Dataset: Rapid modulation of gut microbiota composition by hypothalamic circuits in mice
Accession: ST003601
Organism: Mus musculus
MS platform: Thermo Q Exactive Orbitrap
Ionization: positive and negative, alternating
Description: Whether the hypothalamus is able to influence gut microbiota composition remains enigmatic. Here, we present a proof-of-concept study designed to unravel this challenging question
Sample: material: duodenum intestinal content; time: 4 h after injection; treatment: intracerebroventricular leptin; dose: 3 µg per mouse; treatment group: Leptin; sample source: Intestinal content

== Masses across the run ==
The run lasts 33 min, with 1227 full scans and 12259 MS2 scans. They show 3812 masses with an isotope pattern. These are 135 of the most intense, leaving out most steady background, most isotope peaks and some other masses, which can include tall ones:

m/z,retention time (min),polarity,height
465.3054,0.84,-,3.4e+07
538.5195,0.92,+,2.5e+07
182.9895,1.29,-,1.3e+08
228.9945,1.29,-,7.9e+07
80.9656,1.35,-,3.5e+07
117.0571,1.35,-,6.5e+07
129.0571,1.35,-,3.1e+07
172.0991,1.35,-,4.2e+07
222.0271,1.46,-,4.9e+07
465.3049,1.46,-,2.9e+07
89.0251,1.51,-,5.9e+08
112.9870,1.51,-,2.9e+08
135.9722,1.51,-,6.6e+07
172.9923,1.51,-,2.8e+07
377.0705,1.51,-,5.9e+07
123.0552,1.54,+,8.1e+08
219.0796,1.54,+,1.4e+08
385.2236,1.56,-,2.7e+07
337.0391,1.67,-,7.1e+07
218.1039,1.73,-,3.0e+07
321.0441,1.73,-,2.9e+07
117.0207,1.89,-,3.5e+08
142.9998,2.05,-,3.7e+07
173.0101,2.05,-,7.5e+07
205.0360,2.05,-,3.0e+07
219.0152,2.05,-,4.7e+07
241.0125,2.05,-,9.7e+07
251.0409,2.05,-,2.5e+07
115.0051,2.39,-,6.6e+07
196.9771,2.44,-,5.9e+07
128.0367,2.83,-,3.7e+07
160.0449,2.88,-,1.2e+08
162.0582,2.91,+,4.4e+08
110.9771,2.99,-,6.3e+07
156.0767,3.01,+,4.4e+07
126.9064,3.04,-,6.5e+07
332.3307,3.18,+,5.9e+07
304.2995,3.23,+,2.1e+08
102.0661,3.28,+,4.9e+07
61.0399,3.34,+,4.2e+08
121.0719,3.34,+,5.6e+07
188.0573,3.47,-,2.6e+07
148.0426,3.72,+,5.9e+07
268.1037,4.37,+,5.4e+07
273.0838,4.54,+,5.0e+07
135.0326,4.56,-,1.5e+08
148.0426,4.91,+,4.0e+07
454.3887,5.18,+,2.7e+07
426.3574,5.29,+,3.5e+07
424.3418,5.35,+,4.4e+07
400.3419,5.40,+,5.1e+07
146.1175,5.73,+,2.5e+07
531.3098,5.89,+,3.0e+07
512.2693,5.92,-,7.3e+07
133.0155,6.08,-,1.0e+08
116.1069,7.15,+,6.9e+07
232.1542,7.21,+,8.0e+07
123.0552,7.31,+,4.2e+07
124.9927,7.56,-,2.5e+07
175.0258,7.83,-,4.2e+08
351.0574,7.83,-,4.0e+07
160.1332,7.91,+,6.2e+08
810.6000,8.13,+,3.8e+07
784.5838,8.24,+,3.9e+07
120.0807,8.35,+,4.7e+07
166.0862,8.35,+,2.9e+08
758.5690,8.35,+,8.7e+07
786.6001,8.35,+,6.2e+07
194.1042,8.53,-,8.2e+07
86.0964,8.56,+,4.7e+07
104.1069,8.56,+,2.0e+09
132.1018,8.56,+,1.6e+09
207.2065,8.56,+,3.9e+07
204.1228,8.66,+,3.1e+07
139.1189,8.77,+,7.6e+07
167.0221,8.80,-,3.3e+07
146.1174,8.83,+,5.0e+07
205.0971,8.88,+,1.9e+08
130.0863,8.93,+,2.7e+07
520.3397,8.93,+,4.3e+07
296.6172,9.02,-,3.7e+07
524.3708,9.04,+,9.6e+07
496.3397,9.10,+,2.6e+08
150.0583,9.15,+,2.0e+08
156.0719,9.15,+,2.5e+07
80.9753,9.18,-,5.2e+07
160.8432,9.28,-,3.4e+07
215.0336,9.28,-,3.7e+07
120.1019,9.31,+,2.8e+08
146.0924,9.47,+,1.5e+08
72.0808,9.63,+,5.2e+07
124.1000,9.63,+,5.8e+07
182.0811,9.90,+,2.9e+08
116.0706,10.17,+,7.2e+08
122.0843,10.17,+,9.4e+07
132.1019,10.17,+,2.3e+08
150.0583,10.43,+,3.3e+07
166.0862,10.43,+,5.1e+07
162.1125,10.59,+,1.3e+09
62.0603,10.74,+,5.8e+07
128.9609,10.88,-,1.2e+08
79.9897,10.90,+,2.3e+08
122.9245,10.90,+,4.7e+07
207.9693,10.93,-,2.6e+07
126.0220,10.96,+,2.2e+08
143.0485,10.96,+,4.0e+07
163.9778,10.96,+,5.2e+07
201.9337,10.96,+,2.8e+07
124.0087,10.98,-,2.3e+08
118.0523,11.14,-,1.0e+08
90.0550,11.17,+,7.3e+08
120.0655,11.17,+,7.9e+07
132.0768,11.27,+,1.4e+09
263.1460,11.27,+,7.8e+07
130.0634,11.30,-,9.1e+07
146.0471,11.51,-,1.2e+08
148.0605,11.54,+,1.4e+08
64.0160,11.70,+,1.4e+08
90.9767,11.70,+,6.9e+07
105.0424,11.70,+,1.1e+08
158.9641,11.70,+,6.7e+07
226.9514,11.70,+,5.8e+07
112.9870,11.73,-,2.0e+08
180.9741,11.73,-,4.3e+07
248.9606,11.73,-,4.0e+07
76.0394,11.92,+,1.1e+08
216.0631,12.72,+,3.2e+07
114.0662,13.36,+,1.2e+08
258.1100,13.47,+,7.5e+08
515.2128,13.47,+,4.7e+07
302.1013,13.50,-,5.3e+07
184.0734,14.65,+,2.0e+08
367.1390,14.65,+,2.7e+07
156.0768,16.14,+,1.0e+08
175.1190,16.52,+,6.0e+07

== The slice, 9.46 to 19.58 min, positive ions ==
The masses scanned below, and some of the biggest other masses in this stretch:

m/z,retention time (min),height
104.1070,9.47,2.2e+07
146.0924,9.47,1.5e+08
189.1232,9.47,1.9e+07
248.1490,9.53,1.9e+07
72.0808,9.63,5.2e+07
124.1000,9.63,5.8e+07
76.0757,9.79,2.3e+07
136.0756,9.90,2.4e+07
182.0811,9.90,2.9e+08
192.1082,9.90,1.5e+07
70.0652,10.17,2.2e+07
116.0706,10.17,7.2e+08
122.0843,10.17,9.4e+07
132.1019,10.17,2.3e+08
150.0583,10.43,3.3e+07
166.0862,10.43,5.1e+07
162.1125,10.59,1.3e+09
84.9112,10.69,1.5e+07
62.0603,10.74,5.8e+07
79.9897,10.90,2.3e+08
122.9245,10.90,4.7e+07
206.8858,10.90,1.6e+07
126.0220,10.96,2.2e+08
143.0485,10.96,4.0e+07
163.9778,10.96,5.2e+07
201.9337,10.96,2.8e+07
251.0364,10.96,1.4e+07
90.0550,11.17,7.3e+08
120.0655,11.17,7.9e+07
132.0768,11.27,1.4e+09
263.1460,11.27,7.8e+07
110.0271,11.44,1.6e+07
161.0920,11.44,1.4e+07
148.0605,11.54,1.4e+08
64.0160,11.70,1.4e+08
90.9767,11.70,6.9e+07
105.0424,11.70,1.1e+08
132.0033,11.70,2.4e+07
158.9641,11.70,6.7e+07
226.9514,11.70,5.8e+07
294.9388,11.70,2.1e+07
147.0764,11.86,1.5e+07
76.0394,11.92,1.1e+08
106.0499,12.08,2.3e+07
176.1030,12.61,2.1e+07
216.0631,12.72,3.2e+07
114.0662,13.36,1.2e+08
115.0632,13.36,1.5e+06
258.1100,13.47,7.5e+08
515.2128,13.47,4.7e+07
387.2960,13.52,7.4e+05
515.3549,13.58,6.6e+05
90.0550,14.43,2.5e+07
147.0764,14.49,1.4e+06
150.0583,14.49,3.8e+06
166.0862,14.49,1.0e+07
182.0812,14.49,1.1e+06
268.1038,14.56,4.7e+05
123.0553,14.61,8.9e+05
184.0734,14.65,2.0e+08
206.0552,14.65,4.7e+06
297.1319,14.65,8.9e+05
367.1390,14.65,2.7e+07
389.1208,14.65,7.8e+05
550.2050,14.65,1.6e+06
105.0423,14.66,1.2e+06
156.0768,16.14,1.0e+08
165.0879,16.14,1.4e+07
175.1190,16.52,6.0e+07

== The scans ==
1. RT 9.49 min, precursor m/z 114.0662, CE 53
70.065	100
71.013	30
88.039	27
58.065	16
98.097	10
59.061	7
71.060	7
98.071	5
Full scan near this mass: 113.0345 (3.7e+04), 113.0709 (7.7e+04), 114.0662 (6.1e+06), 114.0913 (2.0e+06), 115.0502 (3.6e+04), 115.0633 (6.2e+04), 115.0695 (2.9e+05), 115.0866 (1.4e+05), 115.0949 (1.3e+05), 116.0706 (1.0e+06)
Ion C4H8N3O+, likely [M+H]+ of C4H7N3O; structure open.

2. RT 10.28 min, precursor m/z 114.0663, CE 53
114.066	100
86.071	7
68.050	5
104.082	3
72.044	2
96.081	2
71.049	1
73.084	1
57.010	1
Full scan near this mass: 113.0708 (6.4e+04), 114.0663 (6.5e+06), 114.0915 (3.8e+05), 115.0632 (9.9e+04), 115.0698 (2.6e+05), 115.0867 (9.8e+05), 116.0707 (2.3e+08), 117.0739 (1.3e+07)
Ion formula C4H8N3O+; adduct and structure open.

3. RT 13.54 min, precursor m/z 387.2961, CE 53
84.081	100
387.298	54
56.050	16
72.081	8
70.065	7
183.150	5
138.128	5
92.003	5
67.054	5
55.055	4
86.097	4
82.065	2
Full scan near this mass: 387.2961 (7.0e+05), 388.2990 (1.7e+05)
Ion C19H39N4O4+, likely [M+H]+ of C19H38N4O4; structure open. (p = 0.82).
Chance of each structure for C19H38N4O4 [M+H]+:
- 0.05 CCC(C)C(NC(=O)C(NC(=O)C(N)CCCCN(C)C)C(C)C)C(=O)O (in silico)
- 0.05 CC(C)CC(NC(=O)C(NC(=O)C(N)CCCCN(C)C)C(C)C)C(=O)O (in silico)
- 0.90 not listed
Assigned peaks:
- 387.298: C19H39N4O4+ precursor
- 183.150: C10H19N2O+
- 138.128: C9H16N+
- 84.081: C5H10N+
- 72.081: C4H10N+
- 70.065: C4H8N+
- 67.054: C5H7+
- 56.050: C3H6N+
- 55.055: C4H7+

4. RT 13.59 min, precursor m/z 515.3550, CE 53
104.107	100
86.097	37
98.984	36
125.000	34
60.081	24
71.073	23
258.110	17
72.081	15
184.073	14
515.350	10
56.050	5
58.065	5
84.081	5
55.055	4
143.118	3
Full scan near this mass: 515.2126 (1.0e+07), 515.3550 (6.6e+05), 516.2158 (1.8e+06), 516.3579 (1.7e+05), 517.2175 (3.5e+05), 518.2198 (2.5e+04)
Low-mass fragments fit 104.107 C5H14NO+, 86.097 C5H12N+, 72.081 C4H10N+, 60.081 C3H10N+, 56.050 C3H6N+. Often a marker: 104.107 (choline); isomers are possible. The spectrum may be mixed.

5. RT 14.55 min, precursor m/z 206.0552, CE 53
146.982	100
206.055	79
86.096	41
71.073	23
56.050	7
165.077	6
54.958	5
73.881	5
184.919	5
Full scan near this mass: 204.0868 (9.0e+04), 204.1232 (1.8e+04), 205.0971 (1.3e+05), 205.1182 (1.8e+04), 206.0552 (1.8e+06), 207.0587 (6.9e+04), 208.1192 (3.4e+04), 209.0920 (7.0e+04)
[M+Na]+ of C5H14NO4P, probably Phosphocholine, C[N+](C)(C)CCOP(=O)([O-])O. (p = 0.87).
Chance of each structure for C5H14NO4P [M+Na]+:
- 0.87 Phosphocholine, C[N+](C)(C)CCOP(=O)([O-])O
- 0.13 not listed
Assigned peaks:
- 206.055: C5H14NNaO4P+ precursor
- 146.982: C2H5NaO4P+ loss of C3H9N
- 86.096: C5H12N+
- 56.050: C3H6N+

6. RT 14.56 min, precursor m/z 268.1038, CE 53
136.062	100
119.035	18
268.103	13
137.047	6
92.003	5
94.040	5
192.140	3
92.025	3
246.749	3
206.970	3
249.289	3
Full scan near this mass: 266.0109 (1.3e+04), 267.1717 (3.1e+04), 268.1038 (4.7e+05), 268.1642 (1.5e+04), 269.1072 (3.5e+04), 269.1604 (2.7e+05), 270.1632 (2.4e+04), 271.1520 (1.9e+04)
[M+H]+ of C10H13N5O4, probably Adenosine, Nc1ncnc2c1ncn2C1OC(CO)C(O)C1O. (p = 0.84). Likely class: Purine nucleosides.
Chance of each structure for C10H13N5O4 [M+H]+:
- 0.84 Adenosine, Nc1ncnc2c1ncn2C1OC(CO)C(O)C1O
- 0.16 not listed
Assigned peaks:
- 268.103: C10H14N5O4+ precursor
- 137.047: C5H5N4O+
- 136.062: C5H6N5+ protonated adenine
- 119.035: C5H3N4+
- 94.040: C4H4N3+

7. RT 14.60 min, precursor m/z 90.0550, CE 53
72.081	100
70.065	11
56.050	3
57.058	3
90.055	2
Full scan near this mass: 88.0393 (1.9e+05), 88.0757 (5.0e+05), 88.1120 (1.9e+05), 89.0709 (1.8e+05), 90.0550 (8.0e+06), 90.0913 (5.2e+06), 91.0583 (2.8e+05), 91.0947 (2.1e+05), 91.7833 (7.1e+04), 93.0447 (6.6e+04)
Ion formula C3H8NO2+; adduct and structure open. Much of the strong signal is not assigned to this ion.

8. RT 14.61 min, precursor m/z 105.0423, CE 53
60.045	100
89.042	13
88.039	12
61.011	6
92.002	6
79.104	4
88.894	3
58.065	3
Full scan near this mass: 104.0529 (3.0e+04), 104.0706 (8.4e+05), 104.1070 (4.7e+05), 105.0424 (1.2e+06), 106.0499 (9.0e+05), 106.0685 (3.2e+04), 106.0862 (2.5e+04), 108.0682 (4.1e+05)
Ion formula probably C4H6N2Na+. This ion alone may not settle the call. Much of the strong signal is not assigned to this ion.

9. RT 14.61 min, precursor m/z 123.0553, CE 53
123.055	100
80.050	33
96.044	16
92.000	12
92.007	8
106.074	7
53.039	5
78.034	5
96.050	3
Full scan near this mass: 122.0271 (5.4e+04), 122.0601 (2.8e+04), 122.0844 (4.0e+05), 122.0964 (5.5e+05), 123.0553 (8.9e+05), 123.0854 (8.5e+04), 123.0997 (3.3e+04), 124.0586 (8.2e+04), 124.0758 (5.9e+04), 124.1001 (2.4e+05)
[M+H]+ of C6H6N2O; a weak lead is Nicotinamide, NC(=O)c1cccnc1 or something close to it. (p = 0.64).
Chance of each structure for C6H6N2O [M+H]+:
- 0.41 Nicotinamide, NC(=O)c1cccnc1
- 0.12 Isonicotinamide, NC(=O)c1ccncc1
- 0.47 not listed
Assigned peaks:
- 123.055: C6H7N2O+ precursor
- 96.044: C5H6NO+ loss of HCN
- 80.050: C5H6N+ loss of HNCO
- 78.034: C5H4N+ loss of CH3NO
- 53.039: C4H5+ loss of C2H2N2O

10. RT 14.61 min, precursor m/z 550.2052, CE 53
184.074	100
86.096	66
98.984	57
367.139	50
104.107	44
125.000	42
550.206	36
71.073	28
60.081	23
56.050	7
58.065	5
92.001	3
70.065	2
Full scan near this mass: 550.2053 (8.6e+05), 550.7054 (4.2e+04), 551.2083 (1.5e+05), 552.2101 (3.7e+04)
Low-mass fragments fit 104.107 C5H14NO+, 86.096 C5H12N+, 60.081 C3H10N+, 56.050 C3H6N+. Often a marker: 104.107 (choline); isomers are possible.

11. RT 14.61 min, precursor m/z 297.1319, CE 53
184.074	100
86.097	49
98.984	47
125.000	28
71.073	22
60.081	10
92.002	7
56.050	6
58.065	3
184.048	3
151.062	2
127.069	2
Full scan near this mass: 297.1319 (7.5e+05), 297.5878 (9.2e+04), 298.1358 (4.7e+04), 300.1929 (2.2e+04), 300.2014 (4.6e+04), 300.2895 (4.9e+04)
Low-mass fragments fit 86.097 C5H12N+, 60.081 C3H10N+, 56.050 C3H6N+.

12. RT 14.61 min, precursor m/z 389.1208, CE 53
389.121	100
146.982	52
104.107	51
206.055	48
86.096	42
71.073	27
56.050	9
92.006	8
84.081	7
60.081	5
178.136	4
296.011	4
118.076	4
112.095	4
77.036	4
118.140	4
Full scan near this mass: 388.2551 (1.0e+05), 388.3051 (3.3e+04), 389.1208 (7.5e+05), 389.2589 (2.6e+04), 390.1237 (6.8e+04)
Appears at about the same time as scan 5, and the two masses fit one molecule, C5H14NO4P, as [M+Na]+ there and [2M+Na]+ here. So this ion is probably C10H28N2NaO8P2+.
Assigned peaks:
- 389.121: C10H28N2NaO8P2+ precursor
- 206.055: C5H14NNaO4P+
- 104.107: C5H14NO+
- 86.096: C5H12N+
- 84.081: C5H10N+
- 60.081: C3H10N+
- 56.050: C3H6N+

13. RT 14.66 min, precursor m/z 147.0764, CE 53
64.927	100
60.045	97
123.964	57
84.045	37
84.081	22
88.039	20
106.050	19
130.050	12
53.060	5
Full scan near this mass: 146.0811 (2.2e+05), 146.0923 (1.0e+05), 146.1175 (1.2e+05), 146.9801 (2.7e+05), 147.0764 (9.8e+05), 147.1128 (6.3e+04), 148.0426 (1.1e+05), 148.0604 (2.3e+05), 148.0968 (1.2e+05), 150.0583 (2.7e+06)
Ion formula C5H11N2O3+; adduct and structure open. (p = 1.00).
Assigned peaks:
- 130.050: C5H8NO3+ loss of NH3
- 106.050: C3H8NO3+ loss of C2H3N
- 88.039: C3H6NO2+ loss of C2H5NO
- 84.045: C4H6NO+ loss of CH5NO2
- 60.045: C2H6NO+ loss of C3H5NO2

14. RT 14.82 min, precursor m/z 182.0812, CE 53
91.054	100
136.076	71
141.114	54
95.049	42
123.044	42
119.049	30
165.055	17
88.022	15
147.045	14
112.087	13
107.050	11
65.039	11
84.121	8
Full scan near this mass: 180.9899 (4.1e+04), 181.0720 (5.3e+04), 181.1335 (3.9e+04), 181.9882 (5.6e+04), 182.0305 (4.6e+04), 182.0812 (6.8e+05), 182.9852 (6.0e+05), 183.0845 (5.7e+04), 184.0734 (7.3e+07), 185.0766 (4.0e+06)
Level 2: Tyrosine | C9H11NO3 | [M+H]+ | NC(Cc1ccc(O)cc1)C(=O)O.
Assigned peaks:
- 165.055: C9H9O3+ loss of NH3
- 147.045: C9H7O2+ loss of H2O + NH3
- 136.076: C8H10NO+ tyrosine immonium
- 123.044: C7H7O2+ loss of C2H5NO
- 119.049: C8H7O+ loss of CH5NO2
- 107.050: C7H7O+ hydroxybenzyl
- 95.049: C6H7O+ (piece *c1ccc(O)cc1)
- 91.054: C7H7+ benzyl/tropylium
- 65.039: C5H5+

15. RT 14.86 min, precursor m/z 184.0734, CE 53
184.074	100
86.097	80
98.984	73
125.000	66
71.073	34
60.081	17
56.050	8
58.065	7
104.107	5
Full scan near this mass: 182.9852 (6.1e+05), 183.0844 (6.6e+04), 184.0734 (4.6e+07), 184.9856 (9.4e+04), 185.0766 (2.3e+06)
This mass peaks at the same time as that of scan 5, and together they fit one molecule, C5H14NO4P, as [M+Na]+ there and [M+H]+ here. The ion is then C5H15NO4P+.
Assigned peaks:
- 184.074: C5H15NO4P+ precursor
- 125.000: C2H6O4P+ loss of C3H9N
- 104.107: C5H14NO+ loss of HPO3
- 98.984: H4O4P+ loss of C5H11N
- 86.097: C5H12N+ loss of H3PO4
- 60.081: C3H10N+
- 58.065: C3H8N+
- 56.050: C3H6N+

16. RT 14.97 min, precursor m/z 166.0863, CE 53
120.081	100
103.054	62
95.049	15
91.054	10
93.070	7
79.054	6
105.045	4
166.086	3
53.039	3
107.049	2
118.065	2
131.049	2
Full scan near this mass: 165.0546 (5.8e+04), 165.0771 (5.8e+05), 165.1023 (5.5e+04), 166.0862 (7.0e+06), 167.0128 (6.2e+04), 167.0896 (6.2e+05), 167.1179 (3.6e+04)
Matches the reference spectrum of Phenylalanine. Formula C9H11NO2, ion [M+H]+, structure NC(Cc1ccccc1)C(=O)O.
Assigned peaks:
- 166.086: C9H12NO2+ precursor
- 120.081: C8H10N+ phenylalanine immonium
- 118.065: C8H8N+ loss of CH4O2
- 107.049: C7H7O+ loss of C2H5NO
- 103.054: C8H7+ loss of CH5NO2
- 95.049: C6H7O+ loss of C3H5NO
- 93.070: C7H9+ (piece *Cc1ccccc1)
- 91.054: C7H7+ benzyl/tropylium
- 79.054: C6H7+ (piece *c1ccccc1)
- 53.039: C4H5+

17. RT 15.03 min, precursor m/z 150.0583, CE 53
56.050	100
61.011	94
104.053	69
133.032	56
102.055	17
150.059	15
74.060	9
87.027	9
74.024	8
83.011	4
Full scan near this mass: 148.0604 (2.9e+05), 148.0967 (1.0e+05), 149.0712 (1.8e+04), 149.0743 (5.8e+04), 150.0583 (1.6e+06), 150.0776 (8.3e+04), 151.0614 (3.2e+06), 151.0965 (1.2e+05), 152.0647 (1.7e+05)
C5H11NO2S, seen as [M+H]+. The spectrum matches Methionine, C(CC(N)C(=O)O)SC (MSI level 2).
Assigned peaks:
- 150.059: C5H12NO2S+ precursor
- 133.032: C5H9O2S+ loss of NH3
- 104.053: C4H10NS+ loss of CH2O2
- 102.055: C4H8NO2+ loss of CH4S
- 87.027: C4H7S+ loss of CH5NO2
- 74.060: C3H8NO+ loss of C2H4OS
- 74.024: C2H4NO2+ loss of C3H8S
- 61.011: C2H5S+ loss of C3H7NO2
- 56.050: C3H6N+ loss of C2H6O2S

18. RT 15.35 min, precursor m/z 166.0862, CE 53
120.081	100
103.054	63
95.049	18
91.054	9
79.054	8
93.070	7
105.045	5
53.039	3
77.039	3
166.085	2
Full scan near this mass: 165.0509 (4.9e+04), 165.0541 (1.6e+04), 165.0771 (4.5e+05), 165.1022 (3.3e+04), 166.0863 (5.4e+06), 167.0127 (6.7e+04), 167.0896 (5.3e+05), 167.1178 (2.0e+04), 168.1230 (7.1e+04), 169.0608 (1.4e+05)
Level 2: Phenylalanine | C9H11NO2 | [M+H]+ | NC(Cc1ccccc1)C(=O)O.
Assigned peaks:
- 166.085: C9H12NO2+ precursor
- 120.081: C8H10N+ phenylalanine immonium
- 103.054: C8H7+ loss of CH5NO2
- 95.049: C6H7O+ loss of C3H5NO
- 93.070: C7H9+ (piece *Cc1ccccc1)
- 91.054: C7H7+ benzyl/tropylium
- 79.054: C6H7+ (piece *c1ccccc1)
- 53.039: C4H5+

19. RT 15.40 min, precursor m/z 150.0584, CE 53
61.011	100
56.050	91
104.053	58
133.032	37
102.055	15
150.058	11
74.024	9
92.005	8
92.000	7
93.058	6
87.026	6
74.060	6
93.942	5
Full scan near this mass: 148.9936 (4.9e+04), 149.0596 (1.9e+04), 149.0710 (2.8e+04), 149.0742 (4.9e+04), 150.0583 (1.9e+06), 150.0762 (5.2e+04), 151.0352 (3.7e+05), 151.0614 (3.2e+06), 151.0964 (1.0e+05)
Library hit: Methionine; C5H11NO2S; [M+H]+; CSCCC(N)C(=O)O.
Assigned peaks:
- 150.058: C5H12NO2S+ precursor
- 133.032: C5H9O2S+ loss of NH3
- 104.053: C4H10NS+ loss of CH2O2
- 102.055: C4H8NO2+ loss of CH4S
- 87.026: C4H7S+ loss of CH5NO2
- 74.060: C3H8NO+ loss of C2H4OS
- 74.024: C2H4NO2+ loss of C3H8S
- 61.011: C2H5S+ loss of C3H7NO2
- 56.050: C3H6N+ loss of C2H6O2S

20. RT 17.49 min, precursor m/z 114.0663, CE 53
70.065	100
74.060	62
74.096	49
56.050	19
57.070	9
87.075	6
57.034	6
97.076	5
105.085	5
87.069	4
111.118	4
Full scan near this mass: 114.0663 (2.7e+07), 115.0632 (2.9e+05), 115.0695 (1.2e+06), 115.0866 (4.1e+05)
Ion formula C4H8N3O+; adduct and structure open. This scan alone may not settle the call.

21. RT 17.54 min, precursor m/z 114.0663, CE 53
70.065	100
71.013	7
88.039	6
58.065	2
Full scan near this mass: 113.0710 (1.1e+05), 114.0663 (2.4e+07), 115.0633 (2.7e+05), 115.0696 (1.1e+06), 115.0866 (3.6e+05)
Ion formula C4H8N3O+; adduct and structure open. Possibly formed in the source.

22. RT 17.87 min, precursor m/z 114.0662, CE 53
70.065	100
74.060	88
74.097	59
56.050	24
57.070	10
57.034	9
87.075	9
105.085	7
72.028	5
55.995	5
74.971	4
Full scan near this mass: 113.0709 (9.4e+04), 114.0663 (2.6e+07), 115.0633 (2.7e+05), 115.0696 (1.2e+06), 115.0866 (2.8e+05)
Ion formula C4H8N3O+; adduct and structure open. This scan alone may not settle the call.

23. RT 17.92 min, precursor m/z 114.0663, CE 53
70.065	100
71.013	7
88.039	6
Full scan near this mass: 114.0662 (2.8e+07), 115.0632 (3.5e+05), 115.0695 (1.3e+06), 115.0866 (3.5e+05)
Ion C4H8N3O+, likely [M+H]+ of C4H7N3O; structure open.

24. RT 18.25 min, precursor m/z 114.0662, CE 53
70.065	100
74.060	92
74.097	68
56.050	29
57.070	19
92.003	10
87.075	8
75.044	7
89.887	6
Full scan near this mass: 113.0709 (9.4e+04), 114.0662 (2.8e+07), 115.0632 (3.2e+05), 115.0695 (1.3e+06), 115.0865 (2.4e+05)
Ion formula C4H8N3O+; adduct and structure open. This scan alone may not settle the call.

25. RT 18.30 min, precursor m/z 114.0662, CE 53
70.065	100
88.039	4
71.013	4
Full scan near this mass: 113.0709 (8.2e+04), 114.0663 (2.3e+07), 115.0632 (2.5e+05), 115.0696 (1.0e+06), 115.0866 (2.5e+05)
Ion C4H8N3O+, likely [M+H]+ of C4H7N3O; structure open.

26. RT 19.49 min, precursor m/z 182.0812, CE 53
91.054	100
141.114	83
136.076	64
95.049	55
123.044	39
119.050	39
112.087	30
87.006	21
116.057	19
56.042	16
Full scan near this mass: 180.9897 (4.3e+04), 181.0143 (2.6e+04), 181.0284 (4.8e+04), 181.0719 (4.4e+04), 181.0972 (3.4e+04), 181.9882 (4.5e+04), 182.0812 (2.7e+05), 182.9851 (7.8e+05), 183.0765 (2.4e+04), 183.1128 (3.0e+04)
[M+H]+ of C9H11NO3; probably Tyrosine, NC(Cc1ccc(O)cc1)C(=O)O or a near isomer. (p = 0.85). Likely class: Carboxylic acids and derivatives.
Chance of each structure for C9H11NO3 [M+H]+:
- 0.43 Tyrosine, NC(Cc1ccc(O)cc1)C(=O)O
- 0.57 not listed
Assigned peaks:
- 136.076: C8H10NO+ loss of CH2O2
- 123.044: C7H7O2+ loss of C2H5NO
- 119.050: C8H7O+ loss of CH5NO2
- 95.049: C6H7O+ loss of C3H5NO2
- 91.054: C7H7+ loss of C2H5NO3

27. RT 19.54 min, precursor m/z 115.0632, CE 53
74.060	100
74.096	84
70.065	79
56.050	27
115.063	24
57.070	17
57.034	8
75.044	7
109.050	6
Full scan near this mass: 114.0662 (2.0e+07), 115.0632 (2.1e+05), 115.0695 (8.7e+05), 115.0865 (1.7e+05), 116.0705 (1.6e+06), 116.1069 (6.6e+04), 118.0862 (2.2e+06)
Low-mass fragments fit 75.044 C3H7O2+, 74.060 C3H8NO+, 70.065 C4H8N+, 57.070 C4H9+, 57.034 C3H5O+, 56.050 C3H6N+. Often a marker: 70.065 (proline immonium); isomers are possible. The spectrum may be mixed.

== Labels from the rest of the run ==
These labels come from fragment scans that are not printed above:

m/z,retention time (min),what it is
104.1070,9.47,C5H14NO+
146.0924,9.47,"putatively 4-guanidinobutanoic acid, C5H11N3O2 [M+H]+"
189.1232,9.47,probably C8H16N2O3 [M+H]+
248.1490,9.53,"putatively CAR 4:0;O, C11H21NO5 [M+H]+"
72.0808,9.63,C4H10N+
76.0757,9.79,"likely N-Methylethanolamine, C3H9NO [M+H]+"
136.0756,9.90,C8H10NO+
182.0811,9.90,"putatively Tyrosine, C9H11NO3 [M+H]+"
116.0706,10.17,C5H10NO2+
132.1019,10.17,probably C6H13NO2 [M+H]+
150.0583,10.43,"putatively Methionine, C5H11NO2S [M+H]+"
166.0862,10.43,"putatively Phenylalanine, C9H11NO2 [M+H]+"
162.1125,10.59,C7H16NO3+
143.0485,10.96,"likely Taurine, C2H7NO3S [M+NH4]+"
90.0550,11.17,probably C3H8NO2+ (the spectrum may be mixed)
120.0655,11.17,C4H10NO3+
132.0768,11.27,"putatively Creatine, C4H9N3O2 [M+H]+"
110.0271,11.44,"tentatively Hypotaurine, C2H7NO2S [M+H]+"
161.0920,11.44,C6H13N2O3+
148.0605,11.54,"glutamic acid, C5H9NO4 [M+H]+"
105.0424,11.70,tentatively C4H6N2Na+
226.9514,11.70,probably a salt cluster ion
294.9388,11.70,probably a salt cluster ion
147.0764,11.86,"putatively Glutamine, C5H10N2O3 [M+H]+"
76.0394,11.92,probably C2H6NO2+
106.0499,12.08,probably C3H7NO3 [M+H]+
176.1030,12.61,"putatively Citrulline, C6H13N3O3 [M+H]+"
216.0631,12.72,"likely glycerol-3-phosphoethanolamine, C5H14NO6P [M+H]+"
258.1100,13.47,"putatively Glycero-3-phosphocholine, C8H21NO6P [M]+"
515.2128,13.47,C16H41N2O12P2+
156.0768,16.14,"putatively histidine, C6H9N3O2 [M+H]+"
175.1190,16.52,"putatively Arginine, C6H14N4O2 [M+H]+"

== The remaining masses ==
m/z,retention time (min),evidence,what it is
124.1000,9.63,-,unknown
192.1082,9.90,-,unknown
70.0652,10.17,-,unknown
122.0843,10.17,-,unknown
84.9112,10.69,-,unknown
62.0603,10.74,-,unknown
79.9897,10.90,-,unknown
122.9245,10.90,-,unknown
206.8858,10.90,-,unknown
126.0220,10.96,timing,probably [M+H]+ of the molecule that gives 143.0485 (likely Taurine)
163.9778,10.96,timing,probably [M+K]+ of the molecule that gives 143.0485 (likely Taurine)
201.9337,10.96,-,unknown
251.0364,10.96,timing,probably [2M+H]+ of the molecule that gives 143.0485 (likely Taurine)
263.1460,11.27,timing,probably [2M+H]+ of the molecule that gives 132.0768 (putatively Creatine)
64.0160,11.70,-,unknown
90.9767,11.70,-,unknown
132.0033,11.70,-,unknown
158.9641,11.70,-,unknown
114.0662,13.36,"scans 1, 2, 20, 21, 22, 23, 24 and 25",probably C4H7N3O [M+H]+
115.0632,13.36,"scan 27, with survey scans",probably an isotope peak of 114.0662
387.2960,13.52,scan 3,probably C19H38N4O4 [M+H]+
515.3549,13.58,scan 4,unknown
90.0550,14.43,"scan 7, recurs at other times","probably C3H8NO2+ (the spectrum may be mixed) (perhaps background, or a peak's tail)"
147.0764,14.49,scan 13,C5H11N2O3+
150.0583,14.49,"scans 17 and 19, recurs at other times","putatively Methionine, C5H11NO2S [M+H]+ (perhaps background, or a peak's tail)"
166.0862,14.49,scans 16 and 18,"putatively Phenylalanine, C9H11NO2 [M+H]+"
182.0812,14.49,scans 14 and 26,"putatively Tyrosine, C9H11NO3 [M+H]+"
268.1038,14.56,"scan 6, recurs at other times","likely Adenosine, C10H13N5O4 [M+H]+ (perhaps background, or a peak's tail)"
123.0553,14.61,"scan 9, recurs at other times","tentatively Nicotinamide or an isomer, C6H6N2O [M+H]+ (perhaps background, or a peak's tail)"
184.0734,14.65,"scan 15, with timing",probably [M+H]+ of the molecule that gives 206.0552 (likely Phosphocholine)
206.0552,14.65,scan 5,"likely Phosphocholine, C5H14NO4P [M+Na]+"
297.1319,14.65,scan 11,unknown
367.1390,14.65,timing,probably [2M+H]+ of the molecule that gives 206.0552 (likely Phosphocholine)
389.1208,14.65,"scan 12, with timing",probably [2M+Na]+ of the molecule that gives 206.0552 (likely Phosphocholine)
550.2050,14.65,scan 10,unknown
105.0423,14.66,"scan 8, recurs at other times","tentatively C4H6N2Na+ (the spectrum may be mixed) (perhaps background, or a peak's tail)"
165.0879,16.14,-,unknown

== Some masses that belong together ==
- At 10.96 min, 4 masses probably come from one molecule, likely Taurine (C2H7NO3S): 143.0485 [M+NH4]+, 126.0220 [M+H]+, 163.9778 [M+K]+ and 251.0364 [2M+H]+.
- At 11.27 min, 2 masses probably come from one molecule, putatively Creatine (C4H9N3O2): 132.0768 [M+H]+ and 263.1460 [2M+H]+.
- At 14.65 min, 4 masses probably come from one molecule, likely Phosphocholine (C5H14NO4P): 206.0552 [M+Na]+, 184.0734 [M+H]+, 367.1390 [2M+H]+ and 389.1208 [2M+Na]+.